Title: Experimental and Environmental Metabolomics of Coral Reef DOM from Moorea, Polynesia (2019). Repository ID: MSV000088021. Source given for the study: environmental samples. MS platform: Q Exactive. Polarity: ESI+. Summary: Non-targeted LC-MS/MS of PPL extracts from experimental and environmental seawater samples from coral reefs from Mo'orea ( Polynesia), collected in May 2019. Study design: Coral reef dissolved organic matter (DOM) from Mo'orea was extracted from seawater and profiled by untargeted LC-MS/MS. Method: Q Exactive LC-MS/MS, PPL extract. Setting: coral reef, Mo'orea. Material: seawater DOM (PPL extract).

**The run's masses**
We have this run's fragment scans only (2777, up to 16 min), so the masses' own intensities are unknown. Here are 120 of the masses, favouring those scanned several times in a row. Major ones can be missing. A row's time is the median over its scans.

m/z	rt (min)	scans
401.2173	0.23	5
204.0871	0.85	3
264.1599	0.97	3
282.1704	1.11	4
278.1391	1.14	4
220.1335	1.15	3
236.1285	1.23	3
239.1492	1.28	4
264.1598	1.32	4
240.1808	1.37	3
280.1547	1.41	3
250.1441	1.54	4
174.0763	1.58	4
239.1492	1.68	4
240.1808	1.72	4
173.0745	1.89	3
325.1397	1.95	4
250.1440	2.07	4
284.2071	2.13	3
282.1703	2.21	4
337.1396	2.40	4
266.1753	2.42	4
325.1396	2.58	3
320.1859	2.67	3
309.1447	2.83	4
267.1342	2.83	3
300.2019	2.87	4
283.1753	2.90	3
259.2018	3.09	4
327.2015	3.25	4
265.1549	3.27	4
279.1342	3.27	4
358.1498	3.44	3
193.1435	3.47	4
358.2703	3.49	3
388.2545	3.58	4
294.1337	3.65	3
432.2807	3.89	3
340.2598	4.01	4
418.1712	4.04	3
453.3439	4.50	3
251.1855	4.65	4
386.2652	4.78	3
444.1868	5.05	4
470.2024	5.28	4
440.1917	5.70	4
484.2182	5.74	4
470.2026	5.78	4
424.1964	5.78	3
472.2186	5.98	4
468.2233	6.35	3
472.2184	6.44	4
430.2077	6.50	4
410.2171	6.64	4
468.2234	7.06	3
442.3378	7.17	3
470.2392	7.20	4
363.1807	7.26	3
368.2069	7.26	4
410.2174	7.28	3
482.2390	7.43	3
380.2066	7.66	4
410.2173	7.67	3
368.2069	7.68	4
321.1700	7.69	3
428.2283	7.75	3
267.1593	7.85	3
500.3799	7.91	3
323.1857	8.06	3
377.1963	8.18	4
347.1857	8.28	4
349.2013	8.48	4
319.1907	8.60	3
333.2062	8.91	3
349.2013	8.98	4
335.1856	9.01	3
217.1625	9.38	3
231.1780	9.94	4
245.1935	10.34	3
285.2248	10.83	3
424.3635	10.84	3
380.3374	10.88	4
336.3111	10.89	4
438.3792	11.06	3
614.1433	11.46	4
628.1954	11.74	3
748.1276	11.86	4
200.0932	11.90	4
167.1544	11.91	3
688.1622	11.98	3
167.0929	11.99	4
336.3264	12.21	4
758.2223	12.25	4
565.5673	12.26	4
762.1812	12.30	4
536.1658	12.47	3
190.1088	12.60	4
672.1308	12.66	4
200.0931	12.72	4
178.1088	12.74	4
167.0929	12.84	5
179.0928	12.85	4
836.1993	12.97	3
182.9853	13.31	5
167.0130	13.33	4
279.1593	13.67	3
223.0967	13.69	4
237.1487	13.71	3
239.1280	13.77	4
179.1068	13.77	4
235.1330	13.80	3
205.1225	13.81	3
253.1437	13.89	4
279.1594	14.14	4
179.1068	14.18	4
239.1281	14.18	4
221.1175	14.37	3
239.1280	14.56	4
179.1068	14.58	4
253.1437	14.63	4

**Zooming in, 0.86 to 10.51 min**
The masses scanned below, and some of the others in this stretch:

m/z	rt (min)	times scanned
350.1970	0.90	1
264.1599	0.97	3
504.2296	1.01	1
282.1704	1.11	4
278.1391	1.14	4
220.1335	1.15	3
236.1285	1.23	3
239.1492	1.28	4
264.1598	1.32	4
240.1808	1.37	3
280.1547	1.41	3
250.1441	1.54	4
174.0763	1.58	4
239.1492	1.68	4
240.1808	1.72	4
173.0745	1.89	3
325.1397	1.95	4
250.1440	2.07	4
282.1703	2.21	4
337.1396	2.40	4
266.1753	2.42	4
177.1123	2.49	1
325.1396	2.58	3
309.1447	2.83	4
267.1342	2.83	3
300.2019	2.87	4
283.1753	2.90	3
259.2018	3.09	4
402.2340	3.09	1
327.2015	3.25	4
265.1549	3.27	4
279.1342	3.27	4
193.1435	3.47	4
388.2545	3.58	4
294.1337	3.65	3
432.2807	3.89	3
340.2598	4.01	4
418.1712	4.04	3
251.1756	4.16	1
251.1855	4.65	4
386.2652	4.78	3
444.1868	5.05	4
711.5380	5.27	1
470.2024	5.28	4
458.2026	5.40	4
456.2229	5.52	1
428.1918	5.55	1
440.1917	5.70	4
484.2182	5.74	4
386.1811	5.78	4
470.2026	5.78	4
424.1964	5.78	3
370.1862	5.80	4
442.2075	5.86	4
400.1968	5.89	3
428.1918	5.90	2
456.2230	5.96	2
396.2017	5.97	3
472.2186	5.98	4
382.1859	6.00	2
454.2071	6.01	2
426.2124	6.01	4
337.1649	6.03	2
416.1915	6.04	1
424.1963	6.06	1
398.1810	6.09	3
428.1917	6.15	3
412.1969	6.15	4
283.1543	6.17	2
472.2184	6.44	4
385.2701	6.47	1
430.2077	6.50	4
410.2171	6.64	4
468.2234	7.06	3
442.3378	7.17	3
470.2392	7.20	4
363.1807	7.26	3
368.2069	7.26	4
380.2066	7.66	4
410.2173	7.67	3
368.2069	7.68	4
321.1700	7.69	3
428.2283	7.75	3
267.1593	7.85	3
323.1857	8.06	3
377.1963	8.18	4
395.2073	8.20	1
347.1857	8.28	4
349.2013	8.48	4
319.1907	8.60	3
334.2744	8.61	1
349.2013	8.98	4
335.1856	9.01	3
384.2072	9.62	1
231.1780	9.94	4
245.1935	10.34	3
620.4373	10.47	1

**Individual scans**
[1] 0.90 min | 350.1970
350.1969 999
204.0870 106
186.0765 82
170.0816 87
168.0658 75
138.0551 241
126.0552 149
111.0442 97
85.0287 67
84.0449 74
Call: Ion formula probably C19H28NO5+.
Peak assignments: 84.0449 C4H6NO+; 85.0287 C4H5O2+; 111.0442 C6H7O2+; 126.0552 C6H8NO2+; 138.0551 C7H8NO2+; 168.0658 C8H10NO3+; 170.0816 C8H12NO3+; 186.0765 C8H12NO4+; 204.0870 C8H14NO5+; 350.1969 C19H28NO5+ (precursor)

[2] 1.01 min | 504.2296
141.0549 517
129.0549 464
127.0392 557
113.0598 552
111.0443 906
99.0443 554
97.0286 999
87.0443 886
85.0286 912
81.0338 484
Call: Ion formula probably C19H38NO14+.
Peak assignments: 81.0338 C5H5O+; 85.0286 C4H5O2+; 87.0443 C4H7O2+; 97.0286 C5H5O2+; 99.0443 C5H7O2+; 111.0443 C6H7O2+; 113.0598 C6H9O2+; 127.0392 C6H7O3+; 129.0549 C6H9O3+; 141.0549 C7H9O3+

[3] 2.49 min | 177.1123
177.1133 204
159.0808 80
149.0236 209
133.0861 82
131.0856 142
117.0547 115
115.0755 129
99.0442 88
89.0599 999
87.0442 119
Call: The ion is C8H17O4+.
Peak assignments: 87.0442 C4H7O2+ loss of C4H10O2; 89.0599 C4H9O2+ loss of C4H8O2; 99.0442 C5H7O2+; 115.0755 C6H11O2+ loss of C2H6O2; 117.0547 C5H9O3+ loss of C3H8O; 133.0861 C6H13O3+ loss of C2H4O; 177.1133 C8H17O4+ (precursor)

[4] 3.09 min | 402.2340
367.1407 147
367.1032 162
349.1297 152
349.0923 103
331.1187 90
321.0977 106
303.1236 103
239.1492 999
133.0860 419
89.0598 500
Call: Likely formula C16H32O10 ([M+NH4]+, ion C16H36NO10+). Likely class: Organooxygen compounds.
Peak assignments: 89.0598 C4H9O2+; 133.0860 C6H13O3+; 239.1492 C10H23O6+

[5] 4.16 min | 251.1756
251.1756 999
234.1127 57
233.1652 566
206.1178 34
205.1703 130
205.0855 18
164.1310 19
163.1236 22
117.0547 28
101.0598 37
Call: Likely formula C14H22N2O2 ([M+H]+, ion C14H23N2O2+).
Peak assignments: 101.0598 C5H9O2+; 205.1703 C13H21N2+ loss of CH2O2; 206.1178 C12H16NO2+ loss of C2H7N; 233.1652 C14H21N2O+ loss of H2O; 251.1756 C14H23N2O2+ (precursor)

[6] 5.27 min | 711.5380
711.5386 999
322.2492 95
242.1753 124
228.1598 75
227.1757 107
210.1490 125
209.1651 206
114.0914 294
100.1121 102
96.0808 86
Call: Likely formula C37H70N6O7 ([M+H]+, ion C37H71N6O7+).
Ranked candidates for C37H70N6O7 [M+H]+: COC(=O)CCCCCNC(=O)CCCCCNC(=O)CCCCCNC(=O)CCCCCNC(=O)CCCCCNC(=O)CCCCCN (in silico), p=17%; not listed, p=83%
Peak assignments: 96.0808 C6H10N+; 100.1121 C6H14N+; 114.0914 C6H12NO+; 209.1651 C12H21N2O+; 210.1490 C12H20NO2+; 227.1757 C12H23N2O2+; 228.1598 C12H22NO3+; 242.1753 C13H24NO3+; 322.2492 C18H32N3O2+; 711.5386 C37H71N6O7+ (precursor)

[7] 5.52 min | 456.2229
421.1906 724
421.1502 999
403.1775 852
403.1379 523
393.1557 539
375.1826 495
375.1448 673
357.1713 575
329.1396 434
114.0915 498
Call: The ion is C22H34NO9+.

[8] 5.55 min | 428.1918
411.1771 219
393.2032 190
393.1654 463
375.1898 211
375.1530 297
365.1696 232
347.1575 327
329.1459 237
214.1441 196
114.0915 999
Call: Ion formula probably C20H30NO9+.
Peak assignments: 214.1441 C11H20NO3+; 347.1575 C15H25NO8+•; 375.1530 C16H25NO9+•; 375.1898 C17H29NO8+•

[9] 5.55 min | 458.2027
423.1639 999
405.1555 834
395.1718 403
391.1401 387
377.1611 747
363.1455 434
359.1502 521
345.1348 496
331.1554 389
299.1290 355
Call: Likely formula C21H28O10 ([M+NH4]+, ion C21H32NO10+).
Peak assignments: 299.1290 C18H19O4+; 331.1554 C19H23O5+; 359.1502 C20H23O6+; 377.1611 C20H25O7+; 391.1401 C20H23O8+; 405.1555 C21H25O8+ loss of 2 H2O + NH3

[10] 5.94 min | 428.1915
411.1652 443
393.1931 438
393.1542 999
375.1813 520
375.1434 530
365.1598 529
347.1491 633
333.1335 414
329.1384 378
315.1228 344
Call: Likely formula C20H26O9 ([M+NH4]+, ion C20H30NO9+).
Peak assignments: 315.1228 C18H19O5+; 329.1384 C19H21O5+; 333.1335 C18H21O6+; 347.1491 C19H23O6+; 365.1598 C19H25O7+ loss of CH5NO2; 375.1434 C20H23O7+ loss of 2 H2O + NH3; 393.1542 C20H25O8+ loss of H2O + NH3; 411.1652 C20H27O9+ loss of NH3

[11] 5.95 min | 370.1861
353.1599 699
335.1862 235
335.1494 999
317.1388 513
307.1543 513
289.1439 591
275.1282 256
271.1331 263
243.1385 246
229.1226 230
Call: Likely formula C18H24O7 ([M+NH4]+, ion C18H28NO7+).
Peak assignments: 229.1226 C15H17O2+; 243.1385 C16H19O2+; 271.1331 C17H19O3+; 275.1282 C16H19O4+; 289.1439 C17H21O4+; 307.1543 C17H23O5+ loss of CH5NO2; 317.1388 C18H21O5+ loss of 2 H2O + NH3; 335.1494 C18H23O6+ loss of H2O + NH3; 353.1599 C18H25O7+ loss of NH3

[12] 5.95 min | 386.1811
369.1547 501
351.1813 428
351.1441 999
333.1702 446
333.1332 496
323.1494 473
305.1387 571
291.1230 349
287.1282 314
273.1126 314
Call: Likely formula C18H24O8 ([M+NH4]+, ion C18H28NO8+).
Peak assignments: 273.1126 C16H17O4+; 287.1282 C17H19O4+; 291.1230 C16H19O5+; 305.1387 C17H21O5+; 323.1494 C17H23O6+ loss of CH5NO2; 333.1332 C18H21O6+ loss of 2 H2O + NH3; 351.1441 C18H23O7+ loss of H2O + NH3; 369.1547 C18H25O8+ loss of NH3

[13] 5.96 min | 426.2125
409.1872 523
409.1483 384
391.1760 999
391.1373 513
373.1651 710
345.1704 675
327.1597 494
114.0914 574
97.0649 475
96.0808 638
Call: The ion is C21H32NO8+.
Peak assignments: 97.0649 C6H9O+; 327.1597 C20H23O4+; 345.1704 C20H25O5+; 373.1651 C21H25O6+ loss of 2 H2O + NH3; 391.1760 C21H27O7+ loss of H2O + NH3; 409.1872 C21H29O8+ loss of NH3

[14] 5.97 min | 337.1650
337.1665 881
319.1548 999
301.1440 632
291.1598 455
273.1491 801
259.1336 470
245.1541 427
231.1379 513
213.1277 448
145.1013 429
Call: The ion is C18H25O6+.
Peak assignments: 145.1013 C11H13+; 213.1277 C15H17O+; 231.1379 C15H19O2+; 245.1541 C16H21O2+ loss of C2H4O4; 259.1336 C16H19O3+ loss of C2H6O3; 273.1491 C17H21O3+ loss of CH2O2 + H2O; 291.1598 C17H23O4+ loss of CH2O2; 301.1440 C18H21O4+ loss of 2 H2O; 319.1548 C18H23O5+ loss of H2O; 337.1665 C18H25O6+ (precursor)

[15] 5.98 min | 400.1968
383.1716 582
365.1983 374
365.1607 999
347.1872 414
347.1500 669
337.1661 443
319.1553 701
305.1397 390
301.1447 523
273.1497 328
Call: Likely formula C19H26O8 ([M+NH4]+, ion C19H30NO8+).
Peak assignments: 273.1497 C17H21O3+; 301.1447 C18H21O4+; 319.1553 C18H23O5+; 347.1500 C19H23O6+ loss of 2 H2O + NH3; 365.1607 C19H25O7+ loss of H2O + NH3; 383.1716 C19H27O8+ loss of NH3

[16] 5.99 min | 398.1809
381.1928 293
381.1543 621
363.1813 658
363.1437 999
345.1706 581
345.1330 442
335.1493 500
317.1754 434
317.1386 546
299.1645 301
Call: Likely formula C19H24O8 ([M+NH4]+, ion C19H28NO8+).
Peak assignments: 317.1386 C18H21O5+; 335.1493 C18H23O6+ loss of CH5NO2; 345.1330 C19H21O6+ loss of 2 H2O + NH3; 363.1437 C19H23O7+ loss of H2O + NH3; 381.1543 C19H25O8+ loss of NH3

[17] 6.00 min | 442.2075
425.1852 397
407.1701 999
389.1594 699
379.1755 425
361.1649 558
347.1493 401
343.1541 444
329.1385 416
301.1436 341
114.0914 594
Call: The ion is C21H32NO9+.
Peak assignments: 301.1436 C18H21O4+; 329.1385 C19H21O5+; 343.1541 C20H23O5+; 347.1493 C19H23O6+; 361.1649 C20H25O6+; 379.1755 C20H27O7+ loss of CH5NO2; 389.1594 C21H25O7+ loss of 2 H2O + NH3; 407.1701 C21H27O8+ loss of H2O + NH3

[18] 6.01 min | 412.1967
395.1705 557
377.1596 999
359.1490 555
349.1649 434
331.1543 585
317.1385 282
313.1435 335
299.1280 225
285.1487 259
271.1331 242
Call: Likely formula C20H26O8 ([M+NH4]+, ion C20H30NO8+).
Peak assignments: 271.1331 C17H19O3+; 285.1487 C18H21O3+; 299.1280 C18H19O4+; 313.1435 C19H21O4+; 317.1385 C18H21O5+; 331.1543 C19H23O5+; 349.1649 C19H25O6+ loss of CH5NO2; 359.1490 C20H23O6+ loss of 2 H2O + NH3; 377.1596 C20H25O7+ loss of H2O + NH3; 395.1705 C20H27O8+ loss of NH3

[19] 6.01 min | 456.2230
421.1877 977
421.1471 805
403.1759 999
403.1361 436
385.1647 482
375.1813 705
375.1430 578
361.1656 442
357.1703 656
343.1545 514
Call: Likely formula C22H30O9 ([M+NH4]+, ion C22H34NO9+).
Peak assignments: 343.1545 C20H23O5+; 357.1703 C21H25O5+; 361.1656 C20H25O6+; 375.1813 C21H27O6+; 385.1647 C22H25O6+; 403.1759 C22H27O7+ loss of 2 H2O + NH3

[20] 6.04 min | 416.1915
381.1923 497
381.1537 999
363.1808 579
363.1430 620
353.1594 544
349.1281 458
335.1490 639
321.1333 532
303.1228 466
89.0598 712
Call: Likely formula C19H26O9 ([M+NH4]+, ion C19H30NO9+).
Peak assignments: 89.0598 C4H9O2+; 303.1228 C17H19O5+; 321.1333 C17H21O6+; 335.1490 C18H23O6+; 349.1281 C18H21O7+; 353.1594 C18H25O7+ loss of CH5NO2; 381.1537 C19H25O8+ loss of H2O + NH3

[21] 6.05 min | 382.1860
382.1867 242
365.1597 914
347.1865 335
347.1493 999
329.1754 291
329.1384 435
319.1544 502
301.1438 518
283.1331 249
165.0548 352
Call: The ion is C19H28NO7+.
Peak assignments: 165.0548 C9H9O3+; 283.1331 C18H19O3+; 301.1438 C18H21O4+; 319.1544 C18H23O5+ loss of CH5NO2; 329.1384 C19H21O5+ loss of 2 H2O + NH3; 347.1493 C19H23O6+ loss of H2O + NH3; 365.1597 C19H25O7+ loss of NH3; 382.1867 C19H28NO7+ (precursor)

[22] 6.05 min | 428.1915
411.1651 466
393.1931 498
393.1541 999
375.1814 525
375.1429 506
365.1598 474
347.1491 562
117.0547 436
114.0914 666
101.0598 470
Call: The ion is C20H30NO9+.
Peak assignments: 101.0598 C5H9O2+; 117.0547 C5H9O3+; 347.1491 C19H23O6+; 365.1598 C19H25O7+ loss of CH5NO2; 393.1541 C20H25O8+ loss of H2O + NH3; 411.1651 C20H27O9+ loss of NH3

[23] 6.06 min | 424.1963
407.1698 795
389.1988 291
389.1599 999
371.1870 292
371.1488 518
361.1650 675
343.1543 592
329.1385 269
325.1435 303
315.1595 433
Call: Likely formula C21H26O8 ([M+NH4]+, ion C21H30NO8+).
Peak assignments: 315.1595 C19H23O4+; 325.1435 C20H21O4+; 329.1385 C19H21O5+; 343.1543 C20H23O5+; 361.1650 C20H25O6+ loss of CH5NO2; 371.1488 C21H23O6+ loss of 2 H2O + NH3; 389.1599 C21H25O7+ loss of H2O + NH3; 407.1698 C21H27O8+ loss of NH3

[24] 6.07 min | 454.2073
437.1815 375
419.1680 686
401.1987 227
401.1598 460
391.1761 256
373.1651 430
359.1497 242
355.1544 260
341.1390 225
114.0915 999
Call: The ion is C22H32NO9+.
Peak assignments: 341.1390 C20H21O5+; 355.1544 C21H23O5+; 359.1497 C20H23O6+; 373.1651 C21H25O6+; 391.1761 C21H27O7+ loss of CH5NO2; 401.1598 C22H25O7+ loss of 2 H2O + NH3; 437.1815 C22H29O9+ loss of NH3

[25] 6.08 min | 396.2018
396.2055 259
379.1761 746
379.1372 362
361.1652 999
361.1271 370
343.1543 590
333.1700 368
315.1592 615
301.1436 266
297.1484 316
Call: The ion is C20H30NO7+.
Peak assignments: 297.1484 C19H21O3+; 301.1436 C18H21O4+; 315.1592 C19H23O4+; 333.1700 C19H25O5+ loss of CH5NO2; 343.1543 C20H23O5+ loss of 2 H2O + NH3; 361.1652 C20H25O6+ loss of H2O + NH3; 379.1761 C20H27O7+ loss of NH3; 396.2055 C20H30NO7+ (precursor)

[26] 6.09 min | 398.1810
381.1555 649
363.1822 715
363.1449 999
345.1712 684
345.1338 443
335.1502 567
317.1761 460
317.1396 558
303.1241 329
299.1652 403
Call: Likely formula C19H24O8 ([M+NH4]+, ion C19H28NO8+).
Peak assignments: 317.1396 C18H21O5+; 335.1502 C18H23O6+ loss of CH5NO2; 345.1338 C19H21O6+ loss of 2 H2O + NH3; 363.1449 C19H23O7+ loss of H2O + NH3; 381.1555 C19H25O8+ loss of NH3

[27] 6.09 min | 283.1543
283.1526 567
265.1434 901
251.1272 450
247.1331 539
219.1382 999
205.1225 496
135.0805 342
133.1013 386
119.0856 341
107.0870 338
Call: Level 3: related to the [M+H]+ ion of Eremofortin B, C=C(C)C1CC2(C)C(=CC1=O)C1OC1C(O)C2C, with +H2O2 (+34.0055 Da). Formula C15H22O5, [M+H]+. The formula is firmer than the structure.
Peak assignments: 119.0856 C9H11+; 133.1013 C10H13+; 135.0805 C9H11O+; 205.1225 C13H17O2+ loss of C2H6O3; 219.1382 C14H19O2+ loss of CH2O2 + H2O; 247.1331 C15H19O3+ loss of 2 H2O; 265.1434 C15H21O4+ loss of H2O; 283.1526 C15H23O5+ (precursor)

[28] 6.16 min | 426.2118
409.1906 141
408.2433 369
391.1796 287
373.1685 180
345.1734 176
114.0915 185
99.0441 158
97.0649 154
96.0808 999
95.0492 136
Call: Ion formula probably C21H32NO8+.
Peak assignments: 95.0492 C6H7O+; 97.0649 C6H9O+; 99.0441 C5H7O2+

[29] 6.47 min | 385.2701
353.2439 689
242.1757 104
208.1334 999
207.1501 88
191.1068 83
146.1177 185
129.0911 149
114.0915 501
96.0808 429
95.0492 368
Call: Likely formula C20H36N2O5 ([M+H]+, ion C20H37N2O5+).
Peak assignments: 95.0492 C6H7O+; 96.0808 C6H10N+; 114.0915 C6H12NO+; 129.0911 C7H13O2+; 146.1177 C7H16NO2+; 191.1068 C12H15O2+; 207.1501 C12H19N2O+; 208.1334 C12H18NO2+; 242.1757 C13H24NO3+; 353.2439 C19H33N2O4+ loss of CH4O

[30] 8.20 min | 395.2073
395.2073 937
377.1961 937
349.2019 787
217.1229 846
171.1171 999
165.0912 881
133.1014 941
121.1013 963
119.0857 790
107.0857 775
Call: Likely formula C21H30O7 ([M+H]+, ion C21H31O7+).
Peak assignments: 107.0857 C8H11+; 119.0857 C9H11+; 121.1013 C9H13+; 133.1014 C10H13+; 165.0912 C10H13O2+; 171.1171 C13H15+; 217.1229 C14H17O2+; 349.2019 C20H29O5+ loss of CH2O2; 377.1961 C21H29O6+ loss of H2O; 395.2073 C21H31O7+ (precursor)

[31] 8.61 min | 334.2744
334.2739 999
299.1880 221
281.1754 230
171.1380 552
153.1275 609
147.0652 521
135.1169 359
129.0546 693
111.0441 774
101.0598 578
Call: Likely formula C21H35NO2 ([M+H]+, ion C21H36NO2+).
Peak assignments: 101.0598 C5H9O2+; 111.0441 C6H7O2+; 135.1169 C10H15+; 153.1275 C10H17O+; 171.1380 C10H19O2+; 334.2739 C21H36NO2+ (precursor)

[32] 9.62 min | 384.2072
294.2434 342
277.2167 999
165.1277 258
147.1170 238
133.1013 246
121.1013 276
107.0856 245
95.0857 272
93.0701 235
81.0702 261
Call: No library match. No formula scored well. Small ions: 165.1277 C11H17O+, 147.1170 C11H15+, 133.1013 C10H13+, 121.1013 C9H13+, 107.0856 C8H11+, 95.0857 C7H11+, 93.0701 C7H9+, 81.0702 C6H9+.

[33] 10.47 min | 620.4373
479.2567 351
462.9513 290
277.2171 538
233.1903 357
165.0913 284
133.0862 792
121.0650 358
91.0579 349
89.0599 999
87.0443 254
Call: The ion is C32H62NO10+.
Peak assignments: 87.0443 C4H7O2+; 89.0599 C4H9O2+; 121.0650 C8H9O+; 133.0862 C6H13O3+; 165.0913 C10H13O2+; 233.1903 C16H25O+; 277.2171 C18H29O2+

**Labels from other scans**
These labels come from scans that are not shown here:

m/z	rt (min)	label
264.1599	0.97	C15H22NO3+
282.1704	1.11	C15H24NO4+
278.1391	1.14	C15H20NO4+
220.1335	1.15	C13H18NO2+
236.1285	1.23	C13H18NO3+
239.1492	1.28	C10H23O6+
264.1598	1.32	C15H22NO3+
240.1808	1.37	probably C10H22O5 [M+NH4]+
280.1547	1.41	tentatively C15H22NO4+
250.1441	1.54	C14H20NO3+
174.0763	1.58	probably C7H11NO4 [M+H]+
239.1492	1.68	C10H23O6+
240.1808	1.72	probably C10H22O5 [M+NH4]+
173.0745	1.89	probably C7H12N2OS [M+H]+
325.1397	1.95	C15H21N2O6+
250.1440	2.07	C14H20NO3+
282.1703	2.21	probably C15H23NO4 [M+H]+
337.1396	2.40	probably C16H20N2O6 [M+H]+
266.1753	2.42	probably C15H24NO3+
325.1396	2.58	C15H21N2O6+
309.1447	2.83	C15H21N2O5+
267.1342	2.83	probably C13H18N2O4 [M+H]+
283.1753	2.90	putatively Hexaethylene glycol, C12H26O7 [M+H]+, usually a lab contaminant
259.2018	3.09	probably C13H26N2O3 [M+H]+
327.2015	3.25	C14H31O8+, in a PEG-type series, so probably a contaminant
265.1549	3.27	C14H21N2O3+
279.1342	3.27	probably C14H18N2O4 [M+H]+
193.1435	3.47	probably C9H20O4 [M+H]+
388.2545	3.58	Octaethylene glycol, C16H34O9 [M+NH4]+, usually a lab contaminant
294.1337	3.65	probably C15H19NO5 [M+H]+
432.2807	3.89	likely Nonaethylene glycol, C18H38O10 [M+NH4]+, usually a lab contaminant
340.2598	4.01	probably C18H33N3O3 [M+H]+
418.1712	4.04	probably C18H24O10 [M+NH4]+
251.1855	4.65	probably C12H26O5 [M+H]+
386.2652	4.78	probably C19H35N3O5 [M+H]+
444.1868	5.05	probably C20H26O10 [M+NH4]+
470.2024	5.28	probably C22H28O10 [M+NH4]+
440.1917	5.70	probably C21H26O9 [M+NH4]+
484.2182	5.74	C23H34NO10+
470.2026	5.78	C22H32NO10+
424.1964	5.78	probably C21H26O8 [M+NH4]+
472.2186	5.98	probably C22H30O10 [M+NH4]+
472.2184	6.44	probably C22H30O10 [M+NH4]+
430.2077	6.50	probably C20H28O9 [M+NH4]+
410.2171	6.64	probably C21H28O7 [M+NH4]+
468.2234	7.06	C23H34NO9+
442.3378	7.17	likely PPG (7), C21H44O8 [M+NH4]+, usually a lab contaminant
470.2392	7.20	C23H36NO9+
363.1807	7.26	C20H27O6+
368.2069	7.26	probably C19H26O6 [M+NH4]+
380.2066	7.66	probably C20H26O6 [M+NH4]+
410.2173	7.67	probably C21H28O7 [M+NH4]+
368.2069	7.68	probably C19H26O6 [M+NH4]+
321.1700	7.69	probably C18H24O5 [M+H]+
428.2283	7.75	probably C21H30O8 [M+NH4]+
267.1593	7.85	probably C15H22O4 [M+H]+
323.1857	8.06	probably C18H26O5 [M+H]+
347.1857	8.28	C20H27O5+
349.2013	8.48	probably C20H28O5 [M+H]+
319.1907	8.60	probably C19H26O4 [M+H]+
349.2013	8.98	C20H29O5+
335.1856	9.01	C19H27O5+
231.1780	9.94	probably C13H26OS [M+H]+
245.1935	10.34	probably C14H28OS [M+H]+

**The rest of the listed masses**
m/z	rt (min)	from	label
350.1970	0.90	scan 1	tentatively C19H28NO5+
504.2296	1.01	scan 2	tentatively C19H38NO14+
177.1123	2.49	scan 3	C8H17O4+
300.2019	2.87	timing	probably [M+NH4]+ of the molecule that gives 283.1753 (putatively Hexaethylene glycol), usually a lab contaminant
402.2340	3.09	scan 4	probably C16H32O10 [M+NH4]+
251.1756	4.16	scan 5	probably C14H22N2O2 [M+H]+
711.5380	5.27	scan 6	probably C37H70N6O7 [M+H]+
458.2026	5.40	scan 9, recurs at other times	probably C21H28O10 [M+NH4]+ (perhaps background, or a peak's tail)
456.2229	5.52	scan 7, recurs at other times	probably C22H34NO9+ (perhaps background, or a peak's tail)
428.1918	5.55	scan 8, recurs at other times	tentatively C20H30NO9+ (perhaps background, or a peak's tail)
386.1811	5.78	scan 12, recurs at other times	probably C18H24O8 [M+NH4]+ (perhaps background, or a peak's tail)
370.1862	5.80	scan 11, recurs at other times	probably C18H24O7 [M+NH4]+ (perhaps background, or a peak's tail)
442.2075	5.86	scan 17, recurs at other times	C21H32NO9+ (perhaps background, or a peak's tail)
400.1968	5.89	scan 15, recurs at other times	probably C19H26O8 [M+NH4]+ (perhaps background, or a peak's tail)
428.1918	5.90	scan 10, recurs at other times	probably C20H26O9 [M+NH4]+ (perhaps background, or a peak's tail)
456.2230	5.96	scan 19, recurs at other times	probably C22H30O9 [M+NH4]+ (perhaps background, or a peak's tail)
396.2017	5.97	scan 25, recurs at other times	C20H30NO7+ (perhaps background, or a peak's tail)
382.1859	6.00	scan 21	C19H28NO7+
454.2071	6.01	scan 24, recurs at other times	C22H32NO9+ (perhaps background, or a peak's tail)
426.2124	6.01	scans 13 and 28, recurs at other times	C21H32NO8+ (perhaps background, or a peak's tail)
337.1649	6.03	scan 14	C18H25O6+
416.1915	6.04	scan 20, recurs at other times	probably C19H26O9 [M+NH4]+ (perhaps background, or a peak's tail)
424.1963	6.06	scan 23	probably C21H26O8 [M+NH4]+
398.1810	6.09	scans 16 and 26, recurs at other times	probably C19H24O8 [M+NH4]+ (perhaps background, or a peak's tail)
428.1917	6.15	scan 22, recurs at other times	C20H30NO9+ (perhaps background, or a peak's tail)
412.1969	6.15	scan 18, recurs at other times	probably C20H26O8 [M+NH4]+ (perhaps background, or a peak's tail)
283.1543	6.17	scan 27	probably C15H22O5 [M+H]+
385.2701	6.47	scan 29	probably C20H36N2O5 [M+H]+
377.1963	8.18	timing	probably [M+H-H2O]+ of the molecule that gives 395.2073 (C21H30O7)
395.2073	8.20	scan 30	probably C21H30O7 [M+H]+
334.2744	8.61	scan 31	probably C21H35NO2 [M+H]+
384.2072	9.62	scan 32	unknown
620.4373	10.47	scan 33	C32H62NO10+

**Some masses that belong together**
- At 2.90 min, 2 masses probably come from one molecule, putatively Hexaethylene glycol (C12H26O7), usually a lab contaminant: 283.1753 [M+H]+ and 300.2019 [M+NH4]+.
- At 8.20 min, 2 masses probably come from one molecule, C21H30O7: 395.2073 [M+H]+ and 377.1963 [M+H-H2O]+.